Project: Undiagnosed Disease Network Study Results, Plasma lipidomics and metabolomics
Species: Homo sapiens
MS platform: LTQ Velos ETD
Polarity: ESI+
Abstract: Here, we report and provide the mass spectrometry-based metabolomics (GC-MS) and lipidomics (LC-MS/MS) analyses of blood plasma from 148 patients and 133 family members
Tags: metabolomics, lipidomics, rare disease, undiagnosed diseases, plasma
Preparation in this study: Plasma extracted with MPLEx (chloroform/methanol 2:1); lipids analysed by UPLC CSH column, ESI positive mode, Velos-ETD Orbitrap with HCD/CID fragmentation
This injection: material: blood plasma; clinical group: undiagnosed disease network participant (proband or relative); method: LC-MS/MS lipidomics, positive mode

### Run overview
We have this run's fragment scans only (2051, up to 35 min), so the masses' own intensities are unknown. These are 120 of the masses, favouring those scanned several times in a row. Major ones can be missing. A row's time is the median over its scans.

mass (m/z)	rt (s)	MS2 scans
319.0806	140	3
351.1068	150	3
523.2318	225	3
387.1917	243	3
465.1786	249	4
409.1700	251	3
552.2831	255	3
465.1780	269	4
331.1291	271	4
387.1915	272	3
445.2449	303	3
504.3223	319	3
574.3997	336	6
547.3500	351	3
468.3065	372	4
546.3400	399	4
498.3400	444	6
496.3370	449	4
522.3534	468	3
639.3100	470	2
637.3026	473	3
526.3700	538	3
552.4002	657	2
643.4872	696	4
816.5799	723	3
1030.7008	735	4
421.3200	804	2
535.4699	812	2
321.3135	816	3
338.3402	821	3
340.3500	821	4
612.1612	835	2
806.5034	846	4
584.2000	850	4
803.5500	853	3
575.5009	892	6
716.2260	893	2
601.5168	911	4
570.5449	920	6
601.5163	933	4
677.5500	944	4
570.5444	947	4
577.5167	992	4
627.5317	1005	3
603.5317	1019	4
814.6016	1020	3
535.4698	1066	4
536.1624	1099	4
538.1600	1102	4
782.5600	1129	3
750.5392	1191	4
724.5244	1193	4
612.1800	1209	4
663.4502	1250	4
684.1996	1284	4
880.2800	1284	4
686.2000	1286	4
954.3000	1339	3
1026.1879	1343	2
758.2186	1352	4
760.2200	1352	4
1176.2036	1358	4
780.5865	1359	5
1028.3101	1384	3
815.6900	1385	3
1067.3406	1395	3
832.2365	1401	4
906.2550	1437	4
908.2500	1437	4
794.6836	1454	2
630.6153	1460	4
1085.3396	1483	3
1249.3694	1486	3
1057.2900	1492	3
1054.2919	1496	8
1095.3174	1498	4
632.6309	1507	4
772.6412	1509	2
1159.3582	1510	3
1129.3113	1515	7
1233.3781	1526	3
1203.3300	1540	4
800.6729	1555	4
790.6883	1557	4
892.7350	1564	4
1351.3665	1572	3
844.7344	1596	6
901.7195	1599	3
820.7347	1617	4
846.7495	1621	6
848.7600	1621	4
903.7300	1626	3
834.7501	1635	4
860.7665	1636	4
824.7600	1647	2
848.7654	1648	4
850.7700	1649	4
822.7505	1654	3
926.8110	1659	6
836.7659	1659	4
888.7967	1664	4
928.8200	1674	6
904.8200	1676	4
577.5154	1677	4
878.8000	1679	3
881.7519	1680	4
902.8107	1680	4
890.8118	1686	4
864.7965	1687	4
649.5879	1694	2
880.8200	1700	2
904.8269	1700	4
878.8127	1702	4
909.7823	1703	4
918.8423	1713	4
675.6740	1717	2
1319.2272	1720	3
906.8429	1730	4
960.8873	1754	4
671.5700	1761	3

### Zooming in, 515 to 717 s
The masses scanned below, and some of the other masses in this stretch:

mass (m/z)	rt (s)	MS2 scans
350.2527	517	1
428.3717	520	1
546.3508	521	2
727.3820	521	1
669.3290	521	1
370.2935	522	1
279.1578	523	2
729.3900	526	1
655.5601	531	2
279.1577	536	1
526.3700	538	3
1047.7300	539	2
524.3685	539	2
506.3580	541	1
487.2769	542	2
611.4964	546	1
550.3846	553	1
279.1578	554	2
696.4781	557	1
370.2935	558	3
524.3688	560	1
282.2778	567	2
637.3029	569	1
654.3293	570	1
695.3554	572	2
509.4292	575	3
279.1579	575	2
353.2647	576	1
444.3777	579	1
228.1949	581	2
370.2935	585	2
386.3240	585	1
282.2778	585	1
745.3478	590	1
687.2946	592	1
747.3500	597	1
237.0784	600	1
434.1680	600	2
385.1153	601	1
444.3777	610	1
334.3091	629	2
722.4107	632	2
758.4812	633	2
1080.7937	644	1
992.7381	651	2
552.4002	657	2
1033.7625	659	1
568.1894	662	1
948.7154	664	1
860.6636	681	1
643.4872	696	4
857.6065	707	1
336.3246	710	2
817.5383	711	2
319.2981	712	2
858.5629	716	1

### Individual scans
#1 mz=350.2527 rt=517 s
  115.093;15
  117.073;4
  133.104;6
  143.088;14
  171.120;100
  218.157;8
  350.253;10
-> Ranked ion formulas (unconfirmed): C18H40NOS2+, score 0.12.

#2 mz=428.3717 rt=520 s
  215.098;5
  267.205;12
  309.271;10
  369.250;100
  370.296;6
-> Ion formula probably C25H50NO4+. Much of the strong signal is not assigned to this ion.

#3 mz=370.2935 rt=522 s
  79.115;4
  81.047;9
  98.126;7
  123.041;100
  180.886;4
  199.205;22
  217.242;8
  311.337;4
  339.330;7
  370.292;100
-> Ion formula probably C21H40NO4+. This scan alone may not settle the call.

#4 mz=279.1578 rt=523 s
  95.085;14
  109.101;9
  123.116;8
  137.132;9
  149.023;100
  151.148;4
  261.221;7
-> Ion C16H23O4+, likely [M+H]+ of C16H22O4; structure open. Class: Benzene and substituted derivatives.
Peak assignments: 95.085 C7H11+ | 109.101 C8H13+ | 123.116 C9H15+ | 137.132 C10H17+ | 149.023 C8H5O3+ | 151.148 C11H19+

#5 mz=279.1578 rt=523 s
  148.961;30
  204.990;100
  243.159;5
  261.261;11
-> Ion formula C16H23O4+; adduct and structure open. This scan alone may not settle the call. Much of the strong signal is not assigned to this ion.

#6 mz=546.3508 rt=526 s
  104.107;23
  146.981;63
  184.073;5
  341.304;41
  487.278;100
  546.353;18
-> Lipid LPC 18:0 (C26H54NO7P, [M+Na]+), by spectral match. The spectrum gives chain length, not branching or attachment site. Class: lysophosphatidylcholine.
Peak assignments: 104.107 C5H14NO+ | 146.981 C2H5NaO4P+ | 341.304 C21H41O3+ | 487.278 C23H45NaO7P+ | 546.353 C26H54NNaO7P+ (precursor)

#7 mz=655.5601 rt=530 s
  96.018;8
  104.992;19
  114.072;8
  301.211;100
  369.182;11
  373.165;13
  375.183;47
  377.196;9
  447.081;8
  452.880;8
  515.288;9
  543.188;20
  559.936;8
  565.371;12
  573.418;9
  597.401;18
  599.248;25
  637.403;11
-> Ion formula probably C38H75N2O6+. This scan alone may not settle the call.

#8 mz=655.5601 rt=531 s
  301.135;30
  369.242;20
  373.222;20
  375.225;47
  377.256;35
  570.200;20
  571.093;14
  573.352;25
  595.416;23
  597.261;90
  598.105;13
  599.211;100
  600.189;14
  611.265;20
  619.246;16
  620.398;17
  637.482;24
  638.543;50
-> Ion formula probably C38H75N2O6+. This scan alone may not settle the call.

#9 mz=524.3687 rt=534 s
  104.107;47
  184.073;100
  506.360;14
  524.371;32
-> [M+H]+ of LPC 18:0, C26H54NO7P (rule-based lipid annotation).
Peak assignments: 104.107 C5H14NO+ | 184.073 C5H15NO4P+ | 506.360 C26H53NO6P+ | 524.371 C26H55NO7P+ (precursor)

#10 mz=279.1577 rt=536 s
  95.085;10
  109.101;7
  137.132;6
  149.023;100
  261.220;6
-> Ion C16H23O4+, likely [M+H]+ of C16H22O4; structure open. Class: Benzene and substituted derivatives.
Peak assignments: 95.085 C7H11+ | 109.101 C8H13+ | 137.132 C10H17+ | 149.023 C8H5O3+

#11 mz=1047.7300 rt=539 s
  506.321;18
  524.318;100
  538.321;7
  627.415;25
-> Comes out with scan 9, and together they fit one molecule, C26H54NO7P, as [M+H]+ there and [2M+H]+ here. So this ion is probably C52H109N2O14P2+.

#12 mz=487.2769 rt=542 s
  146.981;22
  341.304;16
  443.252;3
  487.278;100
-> Ion C23H45NaO7P+, likely [M+Na]+ of C23H45O7P; structure open. Class: Glycerophospholipids.
Peak assignments: 146.981 C2H5NaO4P+ | 341.304 C21H41O3+ | 487.278 C23H45NaO7P+ (precursor)
Chance of each structure for C23H45O7P [M+Na]+: CCCCCCCCCCCCCCCCCC(=O)OCC(O)COP1(=O)OCCO1 (in silico), p=0.19 | none of these, p=0.81

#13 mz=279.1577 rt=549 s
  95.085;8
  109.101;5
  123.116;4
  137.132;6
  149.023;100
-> [M+H]+ of C16H22O4. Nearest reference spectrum Dibutyl phthalate, CCCCOC(=O)c1ccccc1C(=O)OCCCC; the fit is partial, so an isomer is as likely. Compound class: Benzenoids > Benzene and substituted derivatives.
Peak assignments: 95.085 C7H11+ | 109.101 C8H13+ | 123.116 C9H15+ | 137.132 C10H17+ | 149.023 C8H5O3+

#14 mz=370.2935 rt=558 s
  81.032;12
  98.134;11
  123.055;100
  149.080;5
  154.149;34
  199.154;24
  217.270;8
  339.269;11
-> Ion formula probably C21H40NO4+. This scan alone may not settle the call. Much of the strong signal is not assigned to this ion.

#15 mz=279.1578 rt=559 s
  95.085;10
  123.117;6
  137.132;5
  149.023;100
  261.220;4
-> Ion C16H23O4+, likely [M+H]+ of C16H22O4; structure open. Class: Benzene and substituted derivatives.
Peak assignments: 95.085 C7H11+ | 123.117 C9H15+ | 137.132 C10H17+ | 149.023 C8H5O3+

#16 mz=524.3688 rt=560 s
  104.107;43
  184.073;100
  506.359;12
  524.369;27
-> Level 3: LPC 18:0 | C26H54NO7P | [M+H]+. The spectrum gives chain length, not branching or attachment site.
Peak assignments: 104.107 C5H14NO+ | 184.073 C5H15NO4P+ | 506.359 C26H53NO6P+ | 524.369 C26H55NO7P+ (precursor)

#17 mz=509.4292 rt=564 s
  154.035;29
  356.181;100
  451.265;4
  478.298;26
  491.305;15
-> Ion formula probably C30H57N2O4+. This scan alone may not settle the call. Much of the strong signal is not assigned to this ion.

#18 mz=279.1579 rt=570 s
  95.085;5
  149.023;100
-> [M+H]+ of C16H22O4; a weak lead is Dibutyl phthalate, CCCCOC(=O)c1ccccc1C(=O)OCCCC or something close to it. Class: Benzene and substituted derivatives.
Peak assignments: 95.085 C7H11+ | 149.023 C8H5O3+

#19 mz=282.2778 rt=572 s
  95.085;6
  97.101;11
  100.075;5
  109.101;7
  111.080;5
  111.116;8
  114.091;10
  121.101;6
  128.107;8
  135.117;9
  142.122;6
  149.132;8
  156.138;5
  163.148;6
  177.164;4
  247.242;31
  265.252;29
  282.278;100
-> Tentatively the lipid FA 18:1 amide (C18H35NO, [M+H]+).
Peak assignments: 95.085 C7H11+ | 97.101 C7H13+ | 100.075 C5H10NO+ | 109.101 C8H13+ | 111.080 C7H11O+ | 111.116 C8H15+ | 114.091 C6H12NO+ | 121.101 C9H13+ | 128.107 C7H14NO+ | 135.117 C10H15+ | 142.122 C8H16NO+ | 149.132 C11H17+ | 156.138 C9H18NO+ | 247.242 C18H31+ | 265.252 C18H33O+ | 282.278 C18H36NO+ (precursor)

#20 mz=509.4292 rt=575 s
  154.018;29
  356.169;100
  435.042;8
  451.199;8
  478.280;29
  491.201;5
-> Ion formula probably C30H57N2O4+. This scan alone may not settle the call.

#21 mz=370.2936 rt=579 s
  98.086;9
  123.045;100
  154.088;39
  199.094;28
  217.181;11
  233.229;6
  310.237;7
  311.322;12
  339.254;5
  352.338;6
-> Ion formula probably C21H40NO4+.

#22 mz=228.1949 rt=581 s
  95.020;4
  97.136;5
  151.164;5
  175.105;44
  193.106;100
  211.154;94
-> Ion formula probably C13H26NO2+. This scan alone may not settle the call. Much of the strong signal is not assigned to this ion.

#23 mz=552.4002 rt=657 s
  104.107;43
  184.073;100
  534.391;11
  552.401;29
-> [M+H]+ of LPC 20:0, C28H58NO7P (rule-based lipid annotation). Branching and the place of the chain on the backbone are not determined.
Peak assignments: 104.107 C5H14NO+ | 184.073 C5H15NO4P+ | 534.391 C28H57NO6P+ | 552.401 C28H59NO7P+ (precursor)

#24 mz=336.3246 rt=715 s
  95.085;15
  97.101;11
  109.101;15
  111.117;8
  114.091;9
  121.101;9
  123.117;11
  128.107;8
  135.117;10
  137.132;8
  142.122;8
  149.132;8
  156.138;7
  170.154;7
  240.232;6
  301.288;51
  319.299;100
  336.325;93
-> Ion formula C22H42NO+; adduct and structure open.
Peak assignments: 95.085 C7H11+ | 97.101 C7H13+ | 109.101 C8H13+ | 111.117 C8H15+ | 114.091 C6H12NO+ | 121.101 C9H13+ | 123.117 C9H15+ | 128.107 C7H14NO+ | 135.117 C10H15+ | 137.132 C10H17+ | 142.122 C8H16NO+ | 149.132 C11H17+ | 156.138 C9H18NO+ | 170.154 C10H20NO+ | 240.232 C15H30NO+ | 301.288 C22H37+ | 319.299 C22H39O+ | 336.325 C22H42NO+ (precursor)

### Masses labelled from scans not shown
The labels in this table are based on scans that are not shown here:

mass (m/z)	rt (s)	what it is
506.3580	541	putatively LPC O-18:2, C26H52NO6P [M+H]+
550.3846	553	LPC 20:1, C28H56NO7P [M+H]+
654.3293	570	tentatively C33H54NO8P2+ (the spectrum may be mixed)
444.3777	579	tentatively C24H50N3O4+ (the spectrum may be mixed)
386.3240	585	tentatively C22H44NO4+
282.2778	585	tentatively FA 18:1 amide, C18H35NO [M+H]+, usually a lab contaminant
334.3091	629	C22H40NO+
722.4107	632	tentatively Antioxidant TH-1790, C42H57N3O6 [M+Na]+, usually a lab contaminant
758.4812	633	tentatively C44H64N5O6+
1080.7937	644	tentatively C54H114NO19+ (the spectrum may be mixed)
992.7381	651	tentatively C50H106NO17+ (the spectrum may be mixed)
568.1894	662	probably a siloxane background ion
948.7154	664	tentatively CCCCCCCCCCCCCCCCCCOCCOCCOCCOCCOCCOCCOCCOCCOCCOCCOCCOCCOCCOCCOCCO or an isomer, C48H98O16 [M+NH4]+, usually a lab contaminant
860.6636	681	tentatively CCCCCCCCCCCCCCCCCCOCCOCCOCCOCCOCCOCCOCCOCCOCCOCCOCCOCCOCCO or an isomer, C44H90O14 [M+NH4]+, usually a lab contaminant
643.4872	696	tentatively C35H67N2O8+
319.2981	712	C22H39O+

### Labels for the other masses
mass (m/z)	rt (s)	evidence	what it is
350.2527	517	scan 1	no label
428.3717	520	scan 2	tentatively C25H50NO4+ (the spectrum may be mixed)
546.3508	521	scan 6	putatively LPC 18:0, C26H54NO7P [M+Na]+
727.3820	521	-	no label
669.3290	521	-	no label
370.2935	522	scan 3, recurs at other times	tentatively C21H40NO4+ (perhaps background, or a peak's tail)
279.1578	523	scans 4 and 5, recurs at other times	probably C16H22O4 [M+H]+ (perhaps background, or a peak's tail)
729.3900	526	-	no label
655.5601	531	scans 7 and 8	tentatively C38H75N2O6+
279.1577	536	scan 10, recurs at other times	probably C16H22O4 [M+H]+ (perhaps background, or a peak's tail)
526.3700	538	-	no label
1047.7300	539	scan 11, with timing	probably [2M+H]+ of the molecule that gives 524.3685 (LPC 18:0)
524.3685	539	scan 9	LPC 18:0, C26H54NO7P [M+H]+
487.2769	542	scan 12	probably C23H45O7P [M+Na]+
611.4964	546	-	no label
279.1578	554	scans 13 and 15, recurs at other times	tentatively Dibutyl phthalate or an isomer, C16H22O4 [M+H]+, usually a lab contaminant (perhaps background, or a peak's tail)
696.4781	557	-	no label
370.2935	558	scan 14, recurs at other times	tentatively C21H40NO4+ (the spectrum may be mixed) (perhaps background, or a peak's tail)
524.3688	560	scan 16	LPC 18:0, C26H54NO7P [M+H]+
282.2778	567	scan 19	tentatively FA 18:1 amide, C18H35NO [M+H]+, usually a lab contaminant
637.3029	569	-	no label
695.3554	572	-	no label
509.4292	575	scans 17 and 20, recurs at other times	tentatively C30H57N2O4+ (the spectrum may be mixed) (perhaps background, or a peak's tail)
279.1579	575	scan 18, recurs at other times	tentatively Dibutyl phthalate or an isomer, C16H22O4 [M+H]+, usually a lab contaminant (perhaps background, or a peak's tail)
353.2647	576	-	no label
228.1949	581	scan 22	tentatively C13H26NO2+ (the spectrum may be mixed)
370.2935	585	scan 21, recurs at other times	tentatively C21H40NO4+ (perhaps background, or a peak's tail)
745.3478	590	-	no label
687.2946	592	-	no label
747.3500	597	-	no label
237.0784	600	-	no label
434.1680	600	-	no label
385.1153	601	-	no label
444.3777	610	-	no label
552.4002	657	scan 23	LPC 20:0, C28H58NO7P [M+H]+
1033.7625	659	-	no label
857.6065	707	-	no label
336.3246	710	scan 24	C22H42NO+
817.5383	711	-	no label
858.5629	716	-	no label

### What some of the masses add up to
- At 539 s, 2 masses probably come from one molecule, LPC 18:0 (C26H54NO7P): 524.3685 [M+H]+ and 1047.7300 [2M+H]+.